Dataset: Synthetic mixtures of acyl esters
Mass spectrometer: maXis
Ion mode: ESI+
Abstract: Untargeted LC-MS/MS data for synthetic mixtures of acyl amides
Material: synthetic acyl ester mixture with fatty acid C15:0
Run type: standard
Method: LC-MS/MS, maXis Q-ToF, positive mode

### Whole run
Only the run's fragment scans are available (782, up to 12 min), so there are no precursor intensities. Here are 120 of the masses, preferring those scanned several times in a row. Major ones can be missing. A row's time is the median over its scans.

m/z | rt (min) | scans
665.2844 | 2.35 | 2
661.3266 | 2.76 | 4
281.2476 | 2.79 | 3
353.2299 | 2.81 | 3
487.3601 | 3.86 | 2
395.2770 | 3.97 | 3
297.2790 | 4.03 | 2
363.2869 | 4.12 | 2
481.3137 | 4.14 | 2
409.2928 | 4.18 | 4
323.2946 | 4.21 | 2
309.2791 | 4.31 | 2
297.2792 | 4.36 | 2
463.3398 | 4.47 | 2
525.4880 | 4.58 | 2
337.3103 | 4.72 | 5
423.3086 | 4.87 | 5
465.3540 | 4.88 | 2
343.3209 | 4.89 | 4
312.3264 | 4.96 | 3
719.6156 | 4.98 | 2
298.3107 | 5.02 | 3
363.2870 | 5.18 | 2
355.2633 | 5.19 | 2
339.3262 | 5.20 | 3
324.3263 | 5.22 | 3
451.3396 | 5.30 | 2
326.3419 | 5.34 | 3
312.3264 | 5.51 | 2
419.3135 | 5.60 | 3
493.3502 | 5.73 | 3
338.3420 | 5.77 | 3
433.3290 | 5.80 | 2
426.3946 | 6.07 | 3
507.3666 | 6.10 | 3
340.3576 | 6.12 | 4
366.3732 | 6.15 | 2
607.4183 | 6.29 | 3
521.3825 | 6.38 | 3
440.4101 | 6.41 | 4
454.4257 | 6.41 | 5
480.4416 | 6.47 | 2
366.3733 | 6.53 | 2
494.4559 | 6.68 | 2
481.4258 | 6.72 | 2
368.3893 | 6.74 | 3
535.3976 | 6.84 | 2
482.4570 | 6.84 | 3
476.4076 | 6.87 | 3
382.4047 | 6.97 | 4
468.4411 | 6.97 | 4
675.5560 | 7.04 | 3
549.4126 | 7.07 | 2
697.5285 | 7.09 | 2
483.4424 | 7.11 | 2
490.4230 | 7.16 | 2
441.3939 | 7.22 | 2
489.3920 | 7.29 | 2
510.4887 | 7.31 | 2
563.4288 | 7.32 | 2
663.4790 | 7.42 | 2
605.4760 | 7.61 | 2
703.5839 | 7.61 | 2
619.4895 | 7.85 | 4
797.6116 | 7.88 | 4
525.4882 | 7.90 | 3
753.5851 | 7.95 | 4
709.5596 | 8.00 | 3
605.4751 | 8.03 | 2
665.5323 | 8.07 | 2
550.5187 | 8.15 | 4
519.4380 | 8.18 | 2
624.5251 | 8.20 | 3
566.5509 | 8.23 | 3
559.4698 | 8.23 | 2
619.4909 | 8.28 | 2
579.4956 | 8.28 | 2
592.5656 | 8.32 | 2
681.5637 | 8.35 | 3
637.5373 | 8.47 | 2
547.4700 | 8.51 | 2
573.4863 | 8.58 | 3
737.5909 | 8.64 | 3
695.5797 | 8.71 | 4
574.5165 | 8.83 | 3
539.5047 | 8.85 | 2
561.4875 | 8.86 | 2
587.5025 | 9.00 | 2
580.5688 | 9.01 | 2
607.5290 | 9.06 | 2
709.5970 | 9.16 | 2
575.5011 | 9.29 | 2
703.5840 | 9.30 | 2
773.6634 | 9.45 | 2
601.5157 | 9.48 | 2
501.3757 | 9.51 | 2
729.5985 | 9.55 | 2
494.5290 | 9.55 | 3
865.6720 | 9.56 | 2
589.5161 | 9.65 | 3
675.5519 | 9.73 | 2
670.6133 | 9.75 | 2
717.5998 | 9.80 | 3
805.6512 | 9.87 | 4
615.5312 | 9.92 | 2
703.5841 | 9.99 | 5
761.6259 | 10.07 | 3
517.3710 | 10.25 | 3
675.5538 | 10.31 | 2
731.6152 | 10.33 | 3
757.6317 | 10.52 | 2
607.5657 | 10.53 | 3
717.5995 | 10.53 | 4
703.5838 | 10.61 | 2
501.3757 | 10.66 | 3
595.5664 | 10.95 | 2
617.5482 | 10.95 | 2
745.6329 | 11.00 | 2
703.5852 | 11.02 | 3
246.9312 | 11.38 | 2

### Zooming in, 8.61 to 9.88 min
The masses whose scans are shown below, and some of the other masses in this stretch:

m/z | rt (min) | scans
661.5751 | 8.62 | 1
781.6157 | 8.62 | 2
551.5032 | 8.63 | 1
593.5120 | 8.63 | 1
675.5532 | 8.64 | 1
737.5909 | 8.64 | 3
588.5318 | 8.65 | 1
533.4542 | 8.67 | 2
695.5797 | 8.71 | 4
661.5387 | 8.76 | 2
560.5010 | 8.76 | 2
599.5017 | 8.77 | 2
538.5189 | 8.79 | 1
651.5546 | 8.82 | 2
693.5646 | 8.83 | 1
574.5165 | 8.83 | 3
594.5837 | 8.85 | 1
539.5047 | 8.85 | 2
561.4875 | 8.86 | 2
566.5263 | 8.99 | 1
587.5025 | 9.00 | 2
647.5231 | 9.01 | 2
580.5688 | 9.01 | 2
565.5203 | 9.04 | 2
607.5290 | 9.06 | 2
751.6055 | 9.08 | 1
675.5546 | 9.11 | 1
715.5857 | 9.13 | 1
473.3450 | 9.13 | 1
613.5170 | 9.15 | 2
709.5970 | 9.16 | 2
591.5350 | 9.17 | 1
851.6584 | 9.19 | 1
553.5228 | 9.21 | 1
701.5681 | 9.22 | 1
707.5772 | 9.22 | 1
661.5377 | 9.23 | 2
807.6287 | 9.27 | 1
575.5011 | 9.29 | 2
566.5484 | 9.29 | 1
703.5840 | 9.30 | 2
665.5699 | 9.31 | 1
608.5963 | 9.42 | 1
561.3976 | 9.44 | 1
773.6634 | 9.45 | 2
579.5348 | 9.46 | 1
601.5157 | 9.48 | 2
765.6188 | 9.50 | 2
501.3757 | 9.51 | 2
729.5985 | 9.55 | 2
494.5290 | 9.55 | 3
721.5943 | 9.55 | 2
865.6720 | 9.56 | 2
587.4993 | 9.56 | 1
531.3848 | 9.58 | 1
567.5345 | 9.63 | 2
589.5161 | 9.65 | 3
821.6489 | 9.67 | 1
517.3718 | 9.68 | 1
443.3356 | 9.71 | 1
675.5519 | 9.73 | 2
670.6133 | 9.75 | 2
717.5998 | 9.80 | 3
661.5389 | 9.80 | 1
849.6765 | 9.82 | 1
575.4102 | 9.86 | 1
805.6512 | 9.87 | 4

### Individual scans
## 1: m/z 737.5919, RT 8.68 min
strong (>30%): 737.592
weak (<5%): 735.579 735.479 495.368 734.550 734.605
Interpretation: Ion formula probably C44H81O8+.

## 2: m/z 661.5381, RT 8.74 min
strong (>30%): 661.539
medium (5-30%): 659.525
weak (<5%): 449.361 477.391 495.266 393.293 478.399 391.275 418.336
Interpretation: Ion formula probably C41H73O6+. A better scan would help confirm this.

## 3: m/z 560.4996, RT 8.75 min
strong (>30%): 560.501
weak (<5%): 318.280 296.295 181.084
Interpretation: Ion formula probably C34H67NNaO3+. Another ion of the same compound would help confirm this.
Annotated peaks: 181.084 = C8H14NaO3+ | 296.295 = C19H38NO+ | 560.501 = C34H67NNaO3+ precursor

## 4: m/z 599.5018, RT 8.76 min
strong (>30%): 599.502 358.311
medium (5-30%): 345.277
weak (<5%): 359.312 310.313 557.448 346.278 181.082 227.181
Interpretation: The ion is C37H68NaO4+. Another ion of the same compound would help confirm this.

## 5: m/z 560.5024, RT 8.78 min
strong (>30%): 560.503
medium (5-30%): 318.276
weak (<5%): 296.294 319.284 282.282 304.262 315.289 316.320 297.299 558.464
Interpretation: C34H67NNaO3+; most likely C34H67NO3 as [M+Na]+. No structure assigned. Class: Fatty Acyls. Another ion of the same compound would help confirm this.
Annotated peaks: 296.294 = C19H38NO+ | 315.289 = C19H39O3+ | 316.320 = C19H42NO2+ | 318.276 = C19H37NNaO+ | 560.503 = C34H67NNaO3+ precursor

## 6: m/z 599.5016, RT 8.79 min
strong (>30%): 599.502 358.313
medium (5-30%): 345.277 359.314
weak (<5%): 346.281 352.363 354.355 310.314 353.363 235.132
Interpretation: The ion is C37H68NaO4+. Another ion of the same compound would help confirm this.

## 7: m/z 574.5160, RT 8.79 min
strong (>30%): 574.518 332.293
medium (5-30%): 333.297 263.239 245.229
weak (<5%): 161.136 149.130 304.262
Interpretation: Ion formula probably C35H69NNaO3+. Another ion of the same compound would help confirm this.
Annotated peaks: 304.262 = C18H35NNaO+ | 332.293 = C20H39NNaO+ | 574.518 = C35H69NNaO3+ precursor

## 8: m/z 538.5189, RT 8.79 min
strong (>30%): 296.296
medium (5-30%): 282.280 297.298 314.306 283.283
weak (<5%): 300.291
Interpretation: Elutes with scan 5, and the two masses fit one molecule, C34H67NO3, as [M+Na]+ there and [M+H]+ here. The ion is then C34H68NO3+.
Annotated peaks: 282.280 = C18H36NO+ | 296.296 = C19H38NO+ | 300.291 = C18H38NO2+ | 314.306 = C19H40NO2+

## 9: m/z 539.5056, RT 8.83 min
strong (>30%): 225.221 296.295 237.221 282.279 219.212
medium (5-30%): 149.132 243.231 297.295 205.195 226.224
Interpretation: The ion is C34H67O4+.

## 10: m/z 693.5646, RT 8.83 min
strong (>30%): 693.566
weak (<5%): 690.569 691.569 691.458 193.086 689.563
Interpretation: Reads as inorganic or metal-containing ion.

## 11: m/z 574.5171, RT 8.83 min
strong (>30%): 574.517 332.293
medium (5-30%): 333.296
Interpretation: Ion formula probably C35H69NNaO3+. Another ion of the same compound would help confirm this.
Annotated peaks: 332.293 = C20H39NNaO+ | 574.517 = C35H69NNaO3+ precursor

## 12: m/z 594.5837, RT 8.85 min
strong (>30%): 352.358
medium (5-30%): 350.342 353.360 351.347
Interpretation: Ion formula probably C38H76NO3+.
Annotated peaks: 350.342 = C23H44NO+ | 352.358 = C23H46NO+

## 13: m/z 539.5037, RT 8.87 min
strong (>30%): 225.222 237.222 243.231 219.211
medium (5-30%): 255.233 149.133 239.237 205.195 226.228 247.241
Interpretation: The ion is C34H67O4+. Class: Fatty Acyls.
Annotated peaks: 149.133 = C11H17+ | 205.195 = C15H25+ | 219.211 = C16H27+ | 225.222 = C15H29O+ | 237.222 = C16H29O+ | 239.237 = C16H31O+ | 243.231 = C15H31O2+ | 247.241 = C18H31+

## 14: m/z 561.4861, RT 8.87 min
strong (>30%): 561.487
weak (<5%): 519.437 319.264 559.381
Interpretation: The ion is C34H66NaO4+. Another ion of the same compound would help confirm this.

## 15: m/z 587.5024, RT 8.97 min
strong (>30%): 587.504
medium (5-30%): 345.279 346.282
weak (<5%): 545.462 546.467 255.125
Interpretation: The ion is C36H68NaO4+. Another ion of the same compound would help confirm this.

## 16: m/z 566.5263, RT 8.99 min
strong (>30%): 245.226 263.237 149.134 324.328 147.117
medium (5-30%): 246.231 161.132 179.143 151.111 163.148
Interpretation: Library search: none. No formula scored well. Small ions: 163.148 C12H19+, 161.132 C12H17+, 147.117 C11H15+.

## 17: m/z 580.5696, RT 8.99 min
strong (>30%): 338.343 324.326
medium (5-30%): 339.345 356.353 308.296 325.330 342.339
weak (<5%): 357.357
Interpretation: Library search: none. Candidate ion formulas, none certain: C37H74NO3+ 0.43.

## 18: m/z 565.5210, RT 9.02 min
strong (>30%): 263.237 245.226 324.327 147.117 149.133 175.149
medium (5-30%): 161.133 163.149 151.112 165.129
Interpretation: The ion is C36H69O4+. Class: Fatty Acyls.
Annotated peaks: 147.117 = C11H15+ | 149.133 = C11H17+ | 151.112 = C10H15O+ | 161.133 = C12H17+ | 175.149 = C13H19+ | 245.226 = C18H29+ | 263.237 = C18H31O+

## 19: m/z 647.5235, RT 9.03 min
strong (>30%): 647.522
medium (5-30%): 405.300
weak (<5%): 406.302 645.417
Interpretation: Ion formula probably C38H72NaO6+. A better scan would help confirm this.

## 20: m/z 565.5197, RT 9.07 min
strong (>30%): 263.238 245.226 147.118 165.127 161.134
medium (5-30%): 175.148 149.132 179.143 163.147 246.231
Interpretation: The ion is C36H69O4+.
Annotated peaks: 147.118 = C11H15+ | 149.132 = C11H17+ | 163.147 = C12H19+ | 165.127 = C11H17O+ | 175.148 = C13H19+ | 179.143 = C12H19O+ | 245.226 = C18H29+ | 263.238 = C18H31O+

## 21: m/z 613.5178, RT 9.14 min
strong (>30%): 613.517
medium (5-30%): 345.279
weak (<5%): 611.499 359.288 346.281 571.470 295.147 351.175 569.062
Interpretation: The ion is C38H70NaO4+. A better scan would help confirm this.

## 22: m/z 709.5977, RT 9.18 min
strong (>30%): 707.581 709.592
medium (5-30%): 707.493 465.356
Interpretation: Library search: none. Candidate ion formulas, none certain: C43H81O7+ 0.38.

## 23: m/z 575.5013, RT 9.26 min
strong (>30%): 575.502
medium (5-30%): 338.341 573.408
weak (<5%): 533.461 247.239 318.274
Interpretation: Ion formula probably C35H68NaO4+. Another ion of the same compound would help confirm this.

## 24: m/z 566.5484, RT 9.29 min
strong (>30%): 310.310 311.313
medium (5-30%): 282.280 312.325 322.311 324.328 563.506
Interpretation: C36H72NO3+; most likely C36H71NO3 as [M+H]+. No structure assigned.
Structure candidates for C36H71NO3 [M+H]+, most likely first: 0.12 N-hexadecanoyl-N-(2-hydroxyethyl)octadecanamide, CCCCCCCCCCCCCCCCCC(=O)N(CCO)C(=O)CCCCCCCCCCCCCCC | 0.88 other
Annotated peaks: 282.280 = C18H36NO+ | 310.310 = C20H40NO+ | 312.325 = C20H42NO+ | 322.311 = C21H40NO+

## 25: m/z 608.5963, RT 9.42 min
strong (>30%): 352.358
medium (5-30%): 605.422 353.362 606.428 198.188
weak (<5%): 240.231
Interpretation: Ion formula probably C39H78NO3+. A better scan would help confirm this.
Annotated peaks: 240.231 = C15H30NO+ | 352.358 = C23H46NO+

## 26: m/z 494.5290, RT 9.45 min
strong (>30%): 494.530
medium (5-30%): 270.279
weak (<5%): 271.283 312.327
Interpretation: C33H68NO+; most likely C33H67NO as [M+H]+. No structure assigned.
Structure candidates for C33H67NO [M+H]+, most likely first: 0.18 CCCCCCCCCCCCCCCCNC(=O)CCCCCCCCCCCCCCCC (in silico) | 0.82 other
Annotated peaks: 270.279 = C17H36NO+ | 312.327 = C20H42NO+ | 494.530 = C33H68NO+ precursor

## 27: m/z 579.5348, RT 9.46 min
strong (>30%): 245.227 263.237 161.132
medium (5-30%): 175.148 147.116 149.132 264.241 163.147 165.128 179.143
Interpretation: The ion is C37H71O4+. Class: Fatty Acyls.
Annotated peaks: 147.116 = C11H15+ | 149.132 = C11H17+ | 161.132 = C12H17+ | 163.147 = C12H19+ | 165.128 = C11H17O+ | 175.148 = C13H19+ | 179.143 = C12H19O+ | 245.227 = C18H29+ | 263.237 = C18H31O+

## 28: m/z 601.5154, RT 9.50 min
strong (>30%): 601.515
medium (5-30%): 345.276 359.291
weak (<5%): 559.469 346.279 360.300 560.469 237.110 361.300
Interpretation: Tentatively CCCCCCCCCCCCCCCCCCC(=O)OC(CC=CCCCCCCCC(=O)O)CCCCCC or a related isomer (C37H70O4, [M+Na]+). Another ion of the same compound would help confirm this.
Annotated peaks: 237.110 = C11H18NaO4+ | 345.276 = C21H38NaO2+ | 359.291 = C22H40NaO2+ | 559.469 = C34H64NaO4+ (loss of C3H6) | 601.515 = C37H70NaO4+ precursor

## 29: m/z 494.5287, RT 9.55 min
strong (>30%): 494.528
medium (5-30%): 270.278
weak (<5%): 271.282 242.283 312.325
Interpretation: C33H68NO+; most likely C33H67NO as [M+H]+. No structure assigned.
Structure candidates for C33H67NO [M+H]+, most likely first: 0.18 CCCCCCCCCCCCCCCCNC(=O)CCCCCCCCCCCCCCCC (in silico) | 0.82 other
Annotated peaks: 242.283 = C16H36N+ | 270.278 = C17H36NO+ | 312.325 = C20H42NO+ | 494.528 = C33H68NO+ precursor

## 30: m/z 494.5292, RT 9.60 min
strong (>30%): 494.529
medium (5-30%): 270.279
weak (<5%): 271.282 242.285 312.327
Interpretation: C33H68NO+; most likely C33H67NO as [M+H]+. No structure assigned.
Structure candidates for C33H67NO [M+H]+, most likely first: 0.18 CCCCCCCCCCCCCCCCNC(=O)CCCCCCCCCCCCCCCC (in silico) | 0.82 other
Annotated peaks: 242.285 = C16H36N+ | 270.279 = C17H36NO+ | 312.327 = C20H42NO+ | 494.529 = C33H68NO+ precursor

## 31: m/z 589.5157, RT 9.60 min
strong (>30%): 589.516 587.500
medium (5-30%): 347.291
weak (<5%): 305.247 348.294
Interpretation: Ion formula probably C36H70NaO4+.

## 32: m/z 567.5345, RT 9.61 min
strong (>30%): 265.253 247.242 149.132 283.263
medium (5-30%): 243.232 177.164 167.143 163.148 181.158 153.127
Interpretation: Level 2: C36H70O4 | [M+H]+ | CCCCCCCCCCCCCCCCCCCC(OC(=O)CCCCCCCCCCCCCC)C(=O)O The spectrum does not place double bonds or branches.
Annotated peaks: 149.132 = C11H17+ | 153.127 = C10H17O+ | 163.148 = C12H19+ | 167.143 = C11H19O+ | 177.164 = C13H21+ | 181.158 = C12H21O+ | 243.232 = C15H31O2+ | 247.242 = C18H31+ | 265.253 = C18H33O+ | 283.263 = C18H35O2+

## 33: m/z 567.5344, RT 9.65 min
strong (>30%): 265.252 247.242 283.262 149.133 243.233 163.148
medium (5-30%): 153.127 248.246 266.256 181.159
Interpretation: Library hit: C(CCCCCCCCCC)CCCC(=O)OC(CCCCCCCCCCCCCCCCCCC)C(=O)O; C36H70O4; [M+H]+. The spectrum does not place double bonds or branches.
Annotated peaks: 149.133 = C11H17+ | 153.127 = C10H17O+ | 163.148 = C12H19+ | 181.159 = C12H21O+ | 243.233 = C15H31O2+ | 247.242 = C18H31+ | 265.252 = C18H33O+ | 283.262 = C18H35O2+

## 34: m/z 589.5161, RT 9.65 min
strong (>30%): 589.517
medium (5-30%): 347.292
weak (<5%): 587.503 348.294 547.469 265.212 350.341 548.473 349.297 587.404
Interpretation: Appears at about the same time as scan 32, and the two masses fit one molecule, C36H70O4, as [M+H]+ there and [M+Na]+ here. That would make the ion C36H70NaO4+.
Structure candidates for C36H70O4 [M+Na]+, most likely first: 0.12 2-pentadecanoyloxyhenicosanoic acid, CCCCCCCCCCCCCCCCCCCC(OC(=O)CCCCCCCCCCCCCC)C(=O)O | 0.11 9-pentadecanoyloxyhenicosanoic acid, CCCCCCCCCCCCCCC(=O)OC(CCCCCCCCCCCC)CCCCCCCC(=O)O | 0.77 other
Annotated peaks: 265.212 = C15H30NaO2+ | 347.292 = C21H40NaO2+ | 547.469 = C33H64NaO4+ (loss of C3H6) | 589.517 = C36H70NaO4+ precursor

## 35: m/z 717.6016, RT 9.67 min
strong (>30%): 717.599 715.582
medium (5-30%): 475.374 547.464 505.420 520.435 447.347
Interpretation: Ion formula probably C43H82NaO6+.

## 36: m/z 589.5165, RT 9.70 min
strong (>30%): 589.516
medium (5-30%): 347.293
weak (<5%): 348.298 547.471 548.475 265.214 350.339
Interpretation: Elutes with scan 32, and the two masses fit one molecule, C36H70O4, as [M+H]+ there and [M+Na]+ here. Without that clue: Ion formula probably C38H69O4+. A better scan would help confirm this.
Annotated peaks: 347.293 = C23H39O2+ | 547.471 = C35H63O4+ (loss of C3H6) | 589.516 = C38H69O4+ precursor

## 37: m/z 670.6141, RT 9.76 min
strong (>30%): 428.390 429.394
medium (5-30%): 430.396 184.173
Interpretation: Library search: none. Candidate ion formulas, none certain: C44H80NO3+ 0.81.

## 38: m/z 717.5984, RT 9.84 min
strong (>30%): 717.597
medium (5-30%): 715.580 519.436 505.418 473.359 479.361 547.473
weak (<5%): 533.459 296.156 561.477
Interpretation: Ion formula probably C43H82NaO6+. A better scan would help confirm this.

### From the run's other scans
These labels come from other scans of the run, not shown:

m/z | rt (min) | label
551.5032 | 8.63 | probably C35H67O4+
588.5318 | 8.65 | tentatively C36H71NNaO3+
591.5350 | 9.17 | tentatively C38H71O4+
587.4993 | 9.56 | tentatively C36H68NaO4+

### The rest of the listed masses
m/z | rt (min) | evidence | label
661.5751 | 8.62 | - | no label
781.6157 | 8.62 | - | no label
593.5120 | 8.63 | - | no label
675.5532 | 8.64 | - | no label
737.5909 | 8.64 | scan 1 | tentatively C44H81O8+
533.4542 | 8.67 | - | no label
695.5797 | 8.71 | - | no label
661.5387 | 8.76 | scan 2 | tentatively C41H73O6+
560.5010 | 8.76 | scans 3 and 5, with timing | probably [M+Na]+ of the molecule that gives 538.5189 (C34H67NO3)
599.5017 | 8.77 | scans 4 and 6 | probably C37H68NaO4+
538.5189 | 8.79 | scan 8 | probably C34H67NO3 [M+H]+
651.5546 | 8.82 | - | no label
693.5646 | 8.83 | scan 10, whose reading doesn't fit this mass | no label
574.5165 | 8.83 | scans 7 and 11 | tentatively C35H69NNaO3+
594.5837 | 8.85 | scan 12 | tentatively C38H76NO3+
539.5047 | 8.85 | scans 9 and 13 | probably C34H67O4+
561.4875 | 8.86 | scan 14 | probably C34H66NaO4+
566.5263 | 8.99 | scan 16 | no label
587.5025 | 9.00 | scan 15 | probably C36H68NaO4+
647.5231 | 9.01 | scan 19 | tentatively C38H72NaO6+
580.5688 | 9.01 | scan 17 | no label
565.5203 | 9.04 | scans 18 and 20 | C36H69O4+
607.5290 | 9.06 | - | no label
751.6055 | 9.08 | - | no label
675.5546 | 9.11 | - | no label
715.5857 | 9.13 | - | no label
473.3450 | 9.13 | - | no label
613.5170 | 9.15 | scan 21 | probably C38H70NaO4+
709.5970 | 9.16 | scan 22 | no label
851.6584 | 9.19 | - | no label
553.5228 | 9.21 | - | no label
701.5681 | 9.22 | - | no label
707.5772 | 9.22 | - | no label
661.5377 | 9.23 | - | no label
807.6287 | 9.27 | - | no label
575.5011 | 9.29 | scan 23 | tentatively C35H68NaO4+
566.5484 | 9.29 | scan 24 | probably C36H71NO3 [M+H]+
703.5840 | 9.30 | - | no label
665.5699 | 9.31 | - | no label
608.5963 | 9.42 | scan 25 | tentatively C39H78NO3+
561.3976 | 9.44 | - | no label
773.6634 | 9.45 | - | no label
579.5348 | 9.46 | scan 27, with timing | probably [M+H]+ of the molecule that gives 601.5157 (C37H70O4)
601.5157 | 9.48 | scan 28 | tentatively CCCCCCCCCCCCCCCCCCC(=O)OC(CC=CCCCCCCCC(=O)O)CCCCCC or an isomer, C37H70O4 [M+Na]+
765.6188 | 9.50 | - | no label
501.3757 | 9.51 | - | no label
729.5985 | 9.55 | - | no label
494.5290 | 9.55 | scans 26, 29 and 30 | probably C33H67NO [M+H]+
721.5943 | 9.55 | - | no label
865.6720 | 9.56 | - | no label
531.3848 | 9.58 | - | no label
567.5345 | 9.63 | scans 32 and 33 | putatively CCCCCCCCCCCCCCCCCCCC(OC(=O)CCCCCCCCCCCCCC)C(=O)O or an isomer, C36H70O4 [M+H]+
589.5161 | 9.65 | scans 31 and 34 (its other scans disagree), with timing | probably [M+Na]+ of the molecule that gives 567.5345 (C36H70O4)
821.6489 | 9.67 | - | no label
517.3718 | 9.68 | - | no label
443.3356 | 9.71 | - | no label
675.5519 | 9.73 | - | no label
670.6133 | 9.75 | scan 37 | no label
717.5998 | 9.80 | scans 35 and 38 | tentatively C43H82NaO6+
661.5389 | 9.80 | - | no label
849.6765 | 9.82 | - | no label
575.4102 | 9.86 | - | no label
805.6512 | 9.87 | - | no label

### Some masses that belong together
- At 8.79 min, 2 masses probably come from one molecule, C34H67NO3: 538.5189 [M+H]+ and 560.5010 [M+Na]+.
- At 9.48 min, 2 masses probably come from one molecule, tentatively CCCCCCCCCCCCCCCCCCC(=O)OC(CC=CCCCCCCCC(=O)O)CCCCCC or an isomer (C37H70O4): 601.5157 [M+Na]+ and 579.5348 [M+H]+.
- At 9.63 min, 2 masses probably come from one molecule, putatively CCCCCCCCCCCCCCCCCCCC(OC(=O)CCCCCCCCCCCCCC)C(=O)O or an isomer (C36H70O4): 567.5345 [M+H]+ and 589.5161 [M+Na]+.